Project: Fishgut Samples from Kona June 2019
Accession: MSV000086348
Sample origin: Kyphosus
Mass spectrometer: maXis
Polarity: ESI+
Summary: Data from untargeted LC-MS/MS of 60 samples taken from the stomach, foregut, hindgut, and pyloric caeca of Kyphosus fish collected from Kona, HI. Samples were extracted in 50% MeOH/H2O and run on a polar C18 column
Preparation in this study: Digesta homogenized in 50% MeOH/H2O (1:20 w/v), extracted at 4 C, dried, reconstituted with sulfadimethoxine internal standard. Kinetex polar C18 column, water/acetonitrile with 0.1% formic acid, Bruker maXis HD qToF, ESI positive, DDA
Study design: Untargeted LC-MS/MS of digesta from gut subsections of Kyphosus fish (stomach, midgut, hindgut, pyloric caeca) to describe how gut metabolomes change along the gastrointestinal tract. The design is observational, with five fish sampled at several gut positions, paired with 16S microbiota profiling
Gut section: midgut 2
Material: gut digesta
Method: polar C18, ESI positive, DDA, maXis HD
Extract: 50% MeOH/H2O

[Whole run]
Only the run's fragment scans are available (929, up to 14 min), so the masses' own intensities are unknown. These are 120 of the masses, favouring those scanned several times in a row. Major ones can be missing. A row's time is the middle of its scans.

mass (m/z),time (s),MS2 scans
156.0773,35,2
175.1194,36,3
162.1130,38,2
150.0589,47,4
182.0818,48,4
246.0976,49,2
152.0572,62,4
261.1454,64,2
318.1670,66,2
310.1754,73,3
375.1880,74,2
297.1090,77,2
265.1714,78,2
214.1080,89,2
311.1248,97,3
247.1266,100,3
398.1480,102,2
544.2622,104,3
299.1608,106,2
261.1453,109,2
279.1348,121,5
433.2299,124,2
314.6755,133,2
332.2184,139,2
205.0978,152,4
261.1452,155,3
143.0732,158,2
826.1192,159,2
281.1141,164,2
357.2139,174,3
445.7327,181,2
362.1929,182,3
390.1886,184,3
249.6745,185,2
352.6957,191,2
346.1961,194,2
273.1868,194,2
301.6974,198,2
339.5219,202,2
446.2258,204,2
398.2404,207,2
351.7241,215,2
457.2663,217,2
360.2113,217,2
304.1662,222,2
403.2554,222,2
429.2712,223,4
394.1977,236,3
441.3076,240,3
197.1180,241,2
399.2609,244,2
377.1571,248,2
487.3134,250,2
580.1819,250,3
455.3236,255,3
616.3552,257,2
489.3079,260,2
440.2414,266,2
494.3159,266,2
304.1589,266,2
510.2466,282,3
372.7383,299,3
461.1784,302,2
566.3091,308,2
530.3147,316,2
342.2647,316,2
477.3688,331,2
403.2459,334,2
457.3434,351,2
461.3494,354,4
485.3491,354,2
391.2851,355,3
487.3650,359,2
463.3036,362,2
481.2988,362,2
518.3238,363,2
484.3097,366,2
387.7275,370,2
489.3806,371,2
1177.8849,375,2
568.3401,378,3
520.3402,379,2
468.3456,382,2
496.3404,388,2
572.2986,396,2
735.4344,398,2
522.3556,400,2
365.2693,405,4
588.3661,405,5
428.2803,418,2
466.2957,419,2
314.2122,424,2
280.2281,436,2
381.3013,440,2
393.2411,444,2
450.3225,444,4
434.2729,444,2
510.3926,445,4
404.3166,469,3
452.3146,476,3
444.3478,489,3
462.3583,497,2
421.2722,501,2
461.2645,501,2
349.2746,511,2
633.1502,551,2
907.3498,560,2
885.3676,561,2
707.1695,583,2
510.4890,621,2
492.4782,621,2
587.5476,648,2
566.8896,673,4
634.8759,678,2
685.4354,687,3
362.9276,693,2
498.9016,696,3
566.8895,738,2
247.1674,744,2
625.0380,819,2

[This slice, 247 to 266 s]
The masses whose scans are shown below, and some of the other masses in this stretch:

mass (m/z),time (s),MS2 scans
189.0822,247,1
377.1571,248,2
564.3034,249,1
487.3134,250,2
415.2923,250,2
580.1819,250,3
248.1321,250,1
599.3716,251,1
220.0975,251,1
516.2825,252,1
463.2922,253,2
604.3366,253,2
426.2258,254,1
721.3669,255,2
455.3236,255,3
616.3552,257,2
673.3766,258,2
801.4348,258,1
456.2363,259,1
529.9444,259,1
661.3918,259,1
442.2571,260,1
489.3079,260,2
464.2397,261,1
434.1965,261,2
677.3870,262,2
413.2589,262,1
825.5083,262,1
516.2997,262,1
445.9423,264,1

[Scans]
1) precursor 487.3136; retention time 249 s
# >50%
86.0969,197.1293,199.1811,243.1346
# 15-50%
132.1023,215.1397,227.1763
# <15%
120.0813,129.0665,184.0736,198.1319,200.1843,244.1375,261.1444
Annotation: Likely formula C23H42N4O7 ([M+H]+, ion C23H43N4O7+). Estimated probability 0.98.
Peak formulas, by exact mass: 86.0969 C5H12N+ | 120.0813 C8H10N+ | 129.0665 C5H9N2O2+ | 132.1023 C6H14NO2+ | 197.1293 C10H17N2O2+ | 199.1811 C11H23N2O+ | 215.1397 C10H19N2O3+ | 227.1763 C12H23N2O2+ | 243.1346 C11H19N2O4+ | 261.1444 C11H21N2O5+

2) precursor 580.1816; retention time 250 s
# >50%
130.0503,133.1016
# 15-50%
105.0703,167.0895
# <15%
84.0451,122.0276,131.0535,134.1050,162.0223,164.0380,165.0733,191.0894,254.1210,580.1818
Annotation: Fragments with one fitting formula: 133.1016 C10H13+, 130.0503 C5H8NO3+, 105.0703 C8H9+, 84.0451 C4H6NO+. Formula: undetermined. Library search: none.

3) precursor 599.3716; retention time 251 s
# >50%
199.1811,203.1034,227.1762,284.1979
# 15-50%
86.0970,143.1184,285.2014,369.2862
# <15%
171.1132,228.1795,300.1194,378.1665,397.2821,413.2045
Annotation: Fragments with one fitting formula: 143.1184 C7H15N2O+, 86.0970 C5H12N+. Formula: undetermined. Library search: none.

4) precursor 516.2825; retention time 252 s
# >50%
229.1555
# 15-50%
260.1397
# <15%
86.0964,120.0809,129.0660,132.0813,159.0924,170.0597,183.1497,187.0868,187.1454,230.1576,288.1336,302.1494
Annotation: Likely formula C26H37N5O6 ([M+H]+, ion C26H38N5O6+). Estimated probability 0.90.
Peak formulas, by exact mass: 86.0964 C5H12N+ | 120.0809 C8H10N+ | 129.0660 C5H9N2O2+ | 132.0813 C9H10N+ | 159.0924 C10H11N2+ | 183.1497 C10H19N2O+ | 187.0868 C11H11N2O+ | 187.1454 C9H19N2O2+ | 229.1555 C11H21N2O3+ | 260.1397 C14H18N3O2+ | 302.1494 C16H20N3O3+
Possible structures for C26H37N5O6 [M+H]+ (probability): CCC(C)C(NC(=O)C1CCCN1C(=O)C(Cc1c[nH]c2ccccc12)NC(=O)C(N)C(C)O)C(=O)O (in silico) (9%) | CC(C)CC(NC(=O)C1CCCN1C(=O)C(Cc1c[nH]c2ccccc12)NC(=O)C(N)C(C)O)C(=O)O (in silico) (4%) | other (87%)

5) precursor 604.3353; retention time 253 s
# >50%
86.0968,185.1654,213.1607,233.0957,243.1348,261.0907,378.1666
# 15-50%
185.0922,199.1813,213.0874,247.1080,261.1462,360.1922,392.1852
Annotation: Likely formula C27H49N5O8S ([M+H]+, ion C27H50N5O8S+). Estimated probability 0.81.
Peak formulas, by exact mass: 86.0968 C5H12N+ | 185.0922 C8H13N2O3+ | 185.1654 C10H21N2O+ | 199.1813 C11H23N2O+ | 213.0874 C9H13N2O4+ | 213.1607 C11H21N2O2+ | 243.1348 C11H19N2O4+ | 247.1080 C13H15N2O3+ | 261.1462 C11H21N2O5+ | 360.1922 C11H30N5O6S+ | 378.1666 C10H28N5O8S+ | 392.1852 C16H30N3O6S+

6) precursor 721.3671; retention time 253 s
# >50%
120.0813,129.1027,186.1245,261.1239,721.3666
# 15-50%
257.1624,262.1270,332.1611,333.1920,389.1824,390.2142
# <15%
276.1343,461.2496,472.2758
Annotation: Likely formula C36H48N8O8 ([M+H]+, ion C36H49N8O8+). Estimated probability 0.91.
Peak formulas, by exact mass: 120.0813 C8H10N+ | 129.1027 C6H13N2O+ | 186.1245 C8H16N3O2+ | 257.1624 C11H21N4O3+ | 261.1239 C14H17N2O3+ | 276.1343 C14H18N3O3+ | 332.1611 C17H22N3O4+ | 389.1824 C19H25N4O5+ | 721.3666 C36H49N8O8+ (precursor)

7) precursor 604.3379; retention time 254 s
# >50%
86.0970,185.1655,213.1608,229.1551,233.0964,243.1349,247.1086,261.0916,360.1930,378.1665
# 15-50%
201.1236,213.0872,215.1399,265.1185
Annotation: Likely formula C27H49N5O8S ([M+H]+, ion C27H50N5O8S+). Estimated probability 0.79.
Peak formulas, by exact mass: 86.0970 C5H12N+ | 185.1655 C10H21N2O+ | 201.1236 C9H17N2O3+ | 213.0872 C9H13N2O4+ | 213.1608 C11H21N2O2+ | 215.1399 C10H19N2O3+ | 229.1551 C11H21N2O3+ | 243.1349 C11H19N2O4+ | 247.1086 C13H15N2O3+ | 265.1185 C13H17N2O4+ | 360.1930 C11H30N5O6S+ | 378.1665 C10H28N5O8S+

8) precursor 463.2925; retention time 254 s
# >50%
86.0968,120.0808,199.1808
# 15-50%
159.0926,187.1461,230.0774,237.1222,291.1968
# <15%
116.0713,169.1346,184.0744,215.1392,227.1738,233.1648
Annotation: Likely formula C24H38N4O5 ([M+H]+, ion C24H39N4O5+). Estimated probability 0.93. Likely class: Polypeptides.
Peak formulas, by exact mass: 86.0968 C5H12N+ | 116.0713 C5H10NO2+ | 120.0808 C8H10N+ | 159.0926 C10H11N2+ | 169.1346 C9H17N2O+ | 199.1808 C11H23N2O+ | 215.1392 C10H19N2O3+ | 230.0774 C8H12N3O5+ | 233.1648 C14H21N2O+ | 291.1968 C18H27O3+

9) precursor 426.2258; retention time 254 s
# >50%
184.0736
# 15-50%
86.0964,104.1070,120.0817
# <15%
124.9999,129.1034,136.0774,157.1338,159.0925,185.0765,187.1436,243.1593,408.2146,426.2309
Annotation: Probably PC 10:0, C18H36NO8P, as [M+H]+. Estimated probability 0.76.
Peak formulas, by exact mass: 86.0964 C5H12N+ | 104.1070 C5H14NO+ | 120.0817 C8H10N+ | 124.9999 C2H6O4P+ | 184.0736 C5H15NO4P+ | 243.1593 C13H23O4+

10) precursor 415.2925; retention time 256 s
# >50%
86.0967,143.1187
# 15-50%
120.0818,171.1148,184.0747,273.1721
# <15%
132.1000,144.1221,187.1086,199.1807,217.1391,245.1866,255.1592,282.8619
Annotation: Likely formula C20H38N4O5 ([M+H]+, ion C20H39N4O5+). Estimated probability 0.94.
Peak formulas, by exact mass: 86.0967 C5H12N+ | 120.0818 C8H10N+ | 143.1187 C7H15N2O+ | 184.0747 C10H8N4+• | 187.1086 C8H15N2O3+ | 199.1807 C11H23N2O+ | 245.1866 C12H25N2O3+ | 255.1592 C14H23O4+ | 273.1721 C14H25O5+

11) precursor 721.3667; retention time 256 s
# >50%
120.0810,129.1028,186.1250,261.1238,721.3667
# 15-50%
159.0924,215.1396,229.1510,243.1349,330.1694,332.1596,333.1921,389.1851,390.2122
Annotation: Likely formula C36H48N8O8 ([M+H]+, ion C36H49N8O8+). Estimated probability 0.87.
Peak formulas, by exact mass: 120.0810 C8H10N+ | 129.1028 C6H13N2O+ | 159.0924 C10H11N2+ | 186.1250 C8H16N3O2+ | 215.1396 C10H19N2O3+ | 261.1238 C14H17N2O3+ | 721.3667 C36H49N8O8+ (precursor)

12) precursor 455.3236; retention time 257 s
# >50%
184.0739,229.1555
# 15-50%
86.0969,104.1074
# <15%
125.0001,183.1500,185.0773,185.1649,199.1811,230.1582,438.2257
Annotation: Fragments with one fitting formula: 104.1074 C5H14NO+, 86.0969 C5H12N+. Formula: undetermined. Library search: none.

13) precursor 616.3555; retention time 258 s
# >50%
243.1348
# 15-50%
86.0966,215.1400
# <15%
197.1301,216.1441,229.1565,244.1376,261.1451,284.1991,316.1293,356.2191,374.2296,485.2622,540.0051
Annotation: Likely formula C28H49N5O10 ([M+H]+, ion C28H50N5O10+). Estimated probability 0.96.
Peak formulas, by exact mass: 86.0966 C5H12N+ | 197.1301 C10H17N2O2+ | 215.1400 C10H19N2O3+ | 229.1565 C11H21N2O3+ | 243.1348 C11H19N2O4+ | 261.1451 C11H21N2O5+ | 316.1293 C16H18N3O4+ | 356.2191 C17H30N3O5+ | 374.2296 C17H32N3O6+ | 485.2622 C22H37N4O8+

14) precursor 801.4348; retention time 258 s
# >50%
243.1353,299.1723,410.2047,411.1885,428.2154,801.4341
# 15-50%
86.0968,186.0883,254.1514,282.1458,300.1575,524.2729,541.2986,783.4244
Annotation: Precursor loses H2O to 783.4244. Fragments with one fitting formula: 86.0968 C5H12N+. Formula: undetermined. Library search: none.

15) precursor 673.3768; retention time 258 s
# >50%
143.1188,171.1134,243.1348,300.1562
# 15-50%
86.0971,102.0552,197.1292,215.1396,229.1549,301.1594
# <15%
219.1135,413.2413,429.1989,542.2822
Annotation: Likely formula C30H52N6O11 ([M+H]+, ion C30H53N6O11+). Estimated probability 0.99. Likely class: Carboxylic acids and derivatives.
Peak formulas, by exact mass: 86.0971 C5H12N+ | 102.0552 C4H8NO2+ | 143.1188 C7H15N2O+ | 171.1134 C8H15N2O2+ | 197.1292 C10H17N2O2+ | 215.1396 C10H19N2O3+ | 219.1135 C12H15N2O2+ | 229.1549 C11H21N2O3+ | 243.1348 C11H19N2O4+ | 300.1562 C13H22N3O5+ | 429.1989 C18H29N4O8+ | 542.2822 C24H40N5O9+

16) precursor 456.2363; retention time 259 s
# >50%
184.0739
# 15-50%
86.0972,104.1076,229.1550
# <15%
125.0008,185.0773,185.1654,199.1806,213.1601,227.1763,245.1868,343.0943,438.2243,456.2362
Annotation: A weak lead: LPC 11:1;O2, C19H38NO9P, [M+H]+. Estimated probability 0.73.
Peak formulas, by exact mass: 86.0972 C5H12N+ | 104.1076 C5H14NO+ | 125.0008 C2H6O4P+ | 184.0739 C5H15NO4P+ | 456.2362 C19H39NO9P+ (precursor)

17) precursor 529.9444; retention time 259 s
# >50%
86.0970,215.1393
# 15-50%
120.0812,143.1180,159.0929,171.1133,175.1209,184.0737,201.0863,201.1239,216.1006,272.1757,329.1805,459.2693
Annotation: Fragments with one fitting formula: 120.0812 C8H10N+, 86.0970 C5H12N+. Formula: undetermined. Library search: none.

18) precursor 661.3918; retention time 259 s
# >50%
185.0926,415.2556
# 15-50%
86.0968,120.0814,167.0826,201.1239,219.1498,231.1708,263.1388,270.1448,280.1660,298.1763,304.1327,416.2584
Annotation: Likely formula C33H52N6O8 ([M+H]+, ion C33H53N6O8+). Estimated probability 0.76.
Peak formulas, by exact mass: 86.0968 C5H12N+ | 120.0814 C8H10N+ | 167.0826 C8H11N2O2+ | 185.0926 C8H13N2O3+ | 201.1239 C9H17N2O3+ | 219.1498 C13H19N2O+ | 231.1708 C11H23N2O3+ | 270.1448 C12H20N3O4+ | 280.1660 C14H22N3O3+ | 298.1763 C14H24N3O4+ | 415.2556 C19H35N4O6+
Possible structures for C33H52N6O8 [M+H]+ (probability): CC(C)CC(NC(=O)C(CO)NC(=O)C1CCCN1C(=O)C(Cc1ccccc1)NC(=O)C(N)C(C)C)C(=O)NC(C(=O)O)C(C)C (in silico) (12%) | other (88%)

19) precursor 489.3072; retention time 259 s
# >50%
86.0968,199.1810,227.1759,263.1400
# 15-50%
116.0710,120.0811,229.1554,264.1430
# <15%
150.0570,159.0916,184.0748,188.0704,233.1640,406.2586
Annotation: Likely formula C26H40N4O5 ([M+H]+, ion C26H41N4O5+). Estimated probability 0.83.
Peak formulas, by exact mass: 86.0968 C5H12N+ | 116.0710 C5H10NO2+ | 120.0811 C8H10N+ | 159.0916 C10H11N2+ | 188.0704 C11H10NO2+ | 199.1810 C11H23N2O+ | 227.1759 C12H23N2O2+ | 229.1554 C11H21N2O3+ | 263.1400 C14H19N2O3+

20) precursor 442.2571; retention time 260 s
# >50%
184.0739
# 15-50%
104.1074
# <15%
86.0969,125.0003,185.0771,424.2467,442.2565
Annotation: A weak lead: LPC 11:0;O, C19H40NO8P, [M+H]+. Estimated probability 0.62.
Peak formulas, by exact mass: 86.0969 C5H12N+ | 104.1074 C5H14NO+ | 125.0003 C2H6O4P+ | 184.0739 C5H15NO4P+ | 442.2565 C19H41NO8P+ (precursor)

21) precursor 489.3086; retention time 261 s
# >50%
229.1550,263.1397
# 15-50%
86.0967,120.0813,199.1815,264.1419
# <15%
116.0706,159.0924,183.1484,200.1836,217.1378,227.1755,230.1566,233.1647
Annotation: Likely formula C26H40N4O5 ([M+H]+, ion C26H41N4O5+). Estimated probability 0.84.
Peak formulas, by exact mass: 86.0967 C5H12N+ | 116.0706 C5H10NO2+ | 120.0813 C8H10N+ | 159.0924 C10H11N2+ | 199.1815 C11H23N2O+ | 227.1755 C12H23N2O2+ | 229.1550 C11H21N2O3+ | 233.1647 C14H21N2O+ | 263.1397 C14H19N2O3+

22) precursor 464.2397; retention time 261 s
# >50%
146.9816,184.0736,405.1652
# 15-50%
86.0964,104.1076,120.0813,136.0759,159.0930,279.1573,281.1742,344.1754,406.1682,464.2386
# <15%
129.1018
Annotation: Comes out with scan 20, and together they fit one molecule, C19H40NO8P, as [M+H]+ there and [M+Na]+ here. A weak lead: LPC 11:0;O, C19H40NO8P, [M+Na]+. Estimated probability 0.56.
Peak formulas, by exact mass: 86.0964 C5H12N+ | 104.1076 C5H14NO+ | 120.0813 C8H10N+ | 136.0759 C8H10NO+ | 146.9816 C2H5NaO4P+ | 281.1742 C14H26NaO4+ | 405.1652 C16H31NaO8P+ (loss of C3H9N) | 464.2386 C19H40NNaO8P+ (precursor)

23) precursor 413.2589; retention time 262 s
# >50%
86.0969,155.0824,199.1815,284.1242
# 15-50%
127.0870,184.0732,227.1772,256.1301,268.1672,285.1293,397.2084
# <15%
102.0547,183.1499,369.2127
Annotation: Fragments with one fitting formula: 127.0870 C6H11N2O+, 102.0547 C4H8NO2+, 86.0969 C5H12N+. Formula: undetermined. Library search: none.

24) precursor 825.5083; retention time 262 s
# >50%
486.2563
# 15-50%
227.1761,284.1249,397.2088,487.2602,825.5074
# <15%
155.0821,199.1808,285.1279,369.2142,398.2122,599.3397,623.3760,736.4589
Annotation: Best ion formula, uncertain: C39H69N8O11+. Estimated probability 0.76.
Peak formulas, by exact mass: 155.0821 C7H11N2O2+ | 199.1808 C11H23N2O+ | 227.1761 C12H23N2O2+ | 486.2563 C21H36N5O8+ | 825.5074 C39H69N8O11+ (precursor)

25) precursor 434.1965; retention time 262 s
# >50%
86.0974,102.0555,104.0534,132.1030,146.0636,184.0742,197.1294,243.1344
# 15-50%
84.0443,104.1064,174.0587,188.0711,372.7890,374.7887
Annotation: Fragments with one fitting formula: 132.1030 C6H14NO2+, 102.0555 C4H8NO2+, 86.0974 C5H12N+, 84.0443 C4H6NO+. Candidate ion formulas, none certain: C18H32N3O7S+, score 0.18. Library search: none.

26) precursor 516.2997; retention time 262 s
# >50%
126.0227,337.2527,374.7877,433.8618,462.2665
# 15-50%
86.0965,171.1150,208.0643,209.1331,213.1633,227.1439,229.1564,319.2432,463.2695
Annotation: Composition C26H46NO7S+; not identified further. Estimated probability 1.00. Likely class: Steroids and steroid derivatives.
Peak formulas, by exact mass: 86.0965 C5H12N+ | 126.0227 C2H8NO3S+ | 208.0643 C7H14NO4S+ | 209.1331 C16H17+ | 227.1439 C16H19O+ | 319.2432 C24H31+ | 337.2527 C24H33O+
Possible structures for C26H45NO7S [M+H]+ (probability): taurohyocholic acid, CC(CCC(=O)NCCS(=O)(=O)O)C1CCC2C3C(O)C(O)C4CC(O)CCC4(C)C3CCC12C (15%) | CC(CCC(=O)NCCS(=O)(=O)O)C1CCC2C3(O)CCC4CC(O)CCC4(C)C3CC(O)C12C (12%) | Taurocholic acid, CC(CCC(=O)NCCS(=O)(=O)O)C1CCC2C3C(O)CC4CC(O)CCC4(C)C3CC(O)C12C (4%) | CC(CCC(=O)NCCS(=O)(=O)O)C1CCC2C3CC(O)C4CC(O)CCC4(C)C3CC(O)C12C (3%) | other (66%)

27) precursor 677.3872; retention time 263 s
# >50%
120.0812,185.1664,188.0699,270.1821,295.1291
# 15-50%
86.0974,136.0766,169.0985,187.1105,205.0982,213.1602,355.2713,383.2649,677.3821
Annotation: Likely formula C33H52N6O9 ([M+H]+, ion C33H53N6O9+). Estimated probability 0.88.
Peak formulas, by exact mass: 86.0974 C5H12N+ | 120.0812 C8H10N+ | 136.0766 C8H10NO+ | 169.0985 C8H13N2O2+ | 185.1664 C10H21N2O+ | 187.1105 C11H13N3+• | 188.0699 C9H8N4O+• | 205.0982 C11H13N2O2+ | 213.1602 C11H21N2O2+ | 270.1821 C13H24N3O3+ | 295.1291 C14H19N2O5+ | 355.2713 C18H35N4O3+ | 677.3821 C33H53N6O9+ (precursor)

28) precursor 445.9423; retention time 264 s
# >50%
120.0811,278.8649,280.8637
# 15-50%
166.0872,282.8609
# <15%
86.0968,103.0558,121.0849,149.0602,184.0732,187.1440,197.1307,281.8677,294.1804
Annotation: Fragments with one fitting formula: 120.0811 C8H10N+, 86.0968 C5H12N+. Formula: undetermined. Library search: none.

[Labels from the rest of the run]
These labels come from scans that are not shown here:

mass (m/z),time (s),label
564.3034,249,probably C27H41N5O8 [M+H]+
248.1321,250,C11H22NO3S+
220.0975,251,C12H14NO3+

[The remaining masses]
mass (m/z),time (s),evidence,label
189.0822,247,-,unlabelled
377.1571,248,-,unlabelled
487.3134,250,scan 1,probably C23H42N4O7 [M+H]+
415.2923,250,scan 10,probably C20H38N4O5 [M+H]+
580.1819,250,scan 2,unlabelled
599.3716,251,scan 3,unlabelled
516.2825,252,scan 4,probably C26H37N5O6 [M+H]+
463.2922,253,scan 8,probably C24H38N4O5 [M+H]+
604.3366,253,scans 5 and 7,probably C27H49N5O8S [M+H]+
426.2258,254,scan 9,"likely PC 10:0, C18H36NO8P [M+H]+"
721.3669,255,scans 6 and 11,probably C36H48N8O8 [M+H]+
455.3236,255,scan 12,unlabelled
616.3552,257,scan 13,probably C28H49N5O10 [M+H]+
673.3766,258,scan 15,probably C30H52N6O11 [M+H]+
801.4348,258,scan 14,unlabelled
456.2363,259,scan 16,"tentatively LPC 11:1;O2, C19H38NO9P [M+H]+"
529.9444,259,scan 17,unlabelled
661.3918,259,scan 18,probably C33H52N6O8 [M+H]+
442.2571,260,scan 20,"tentatively LPC 11:0;O, C19H40NO8P [M+H]+"
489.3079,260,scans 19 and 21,probably C26H40N4O5 [M+H]+
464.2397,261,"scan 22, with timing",probably [M+Na]+ of the molecule that gives 442.2571 (tentatively LPC 11:0;O)
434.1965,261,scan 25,unlabelled
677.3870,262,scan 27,probably C33H52N6O9 [M+H]+
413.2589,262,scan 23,unlabelled
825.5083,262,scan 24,tentatively C39H69N8O11+
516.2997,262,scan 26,C26H46NO7S+
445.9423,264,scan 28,unlabelled

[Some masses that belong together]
- At 260 s, 2 masses probably come from one molecule, tentatively LPC 11:0;O (C19H40NO8P): 442.2571 [M+H]+ and 464.2397 [M+Na]+.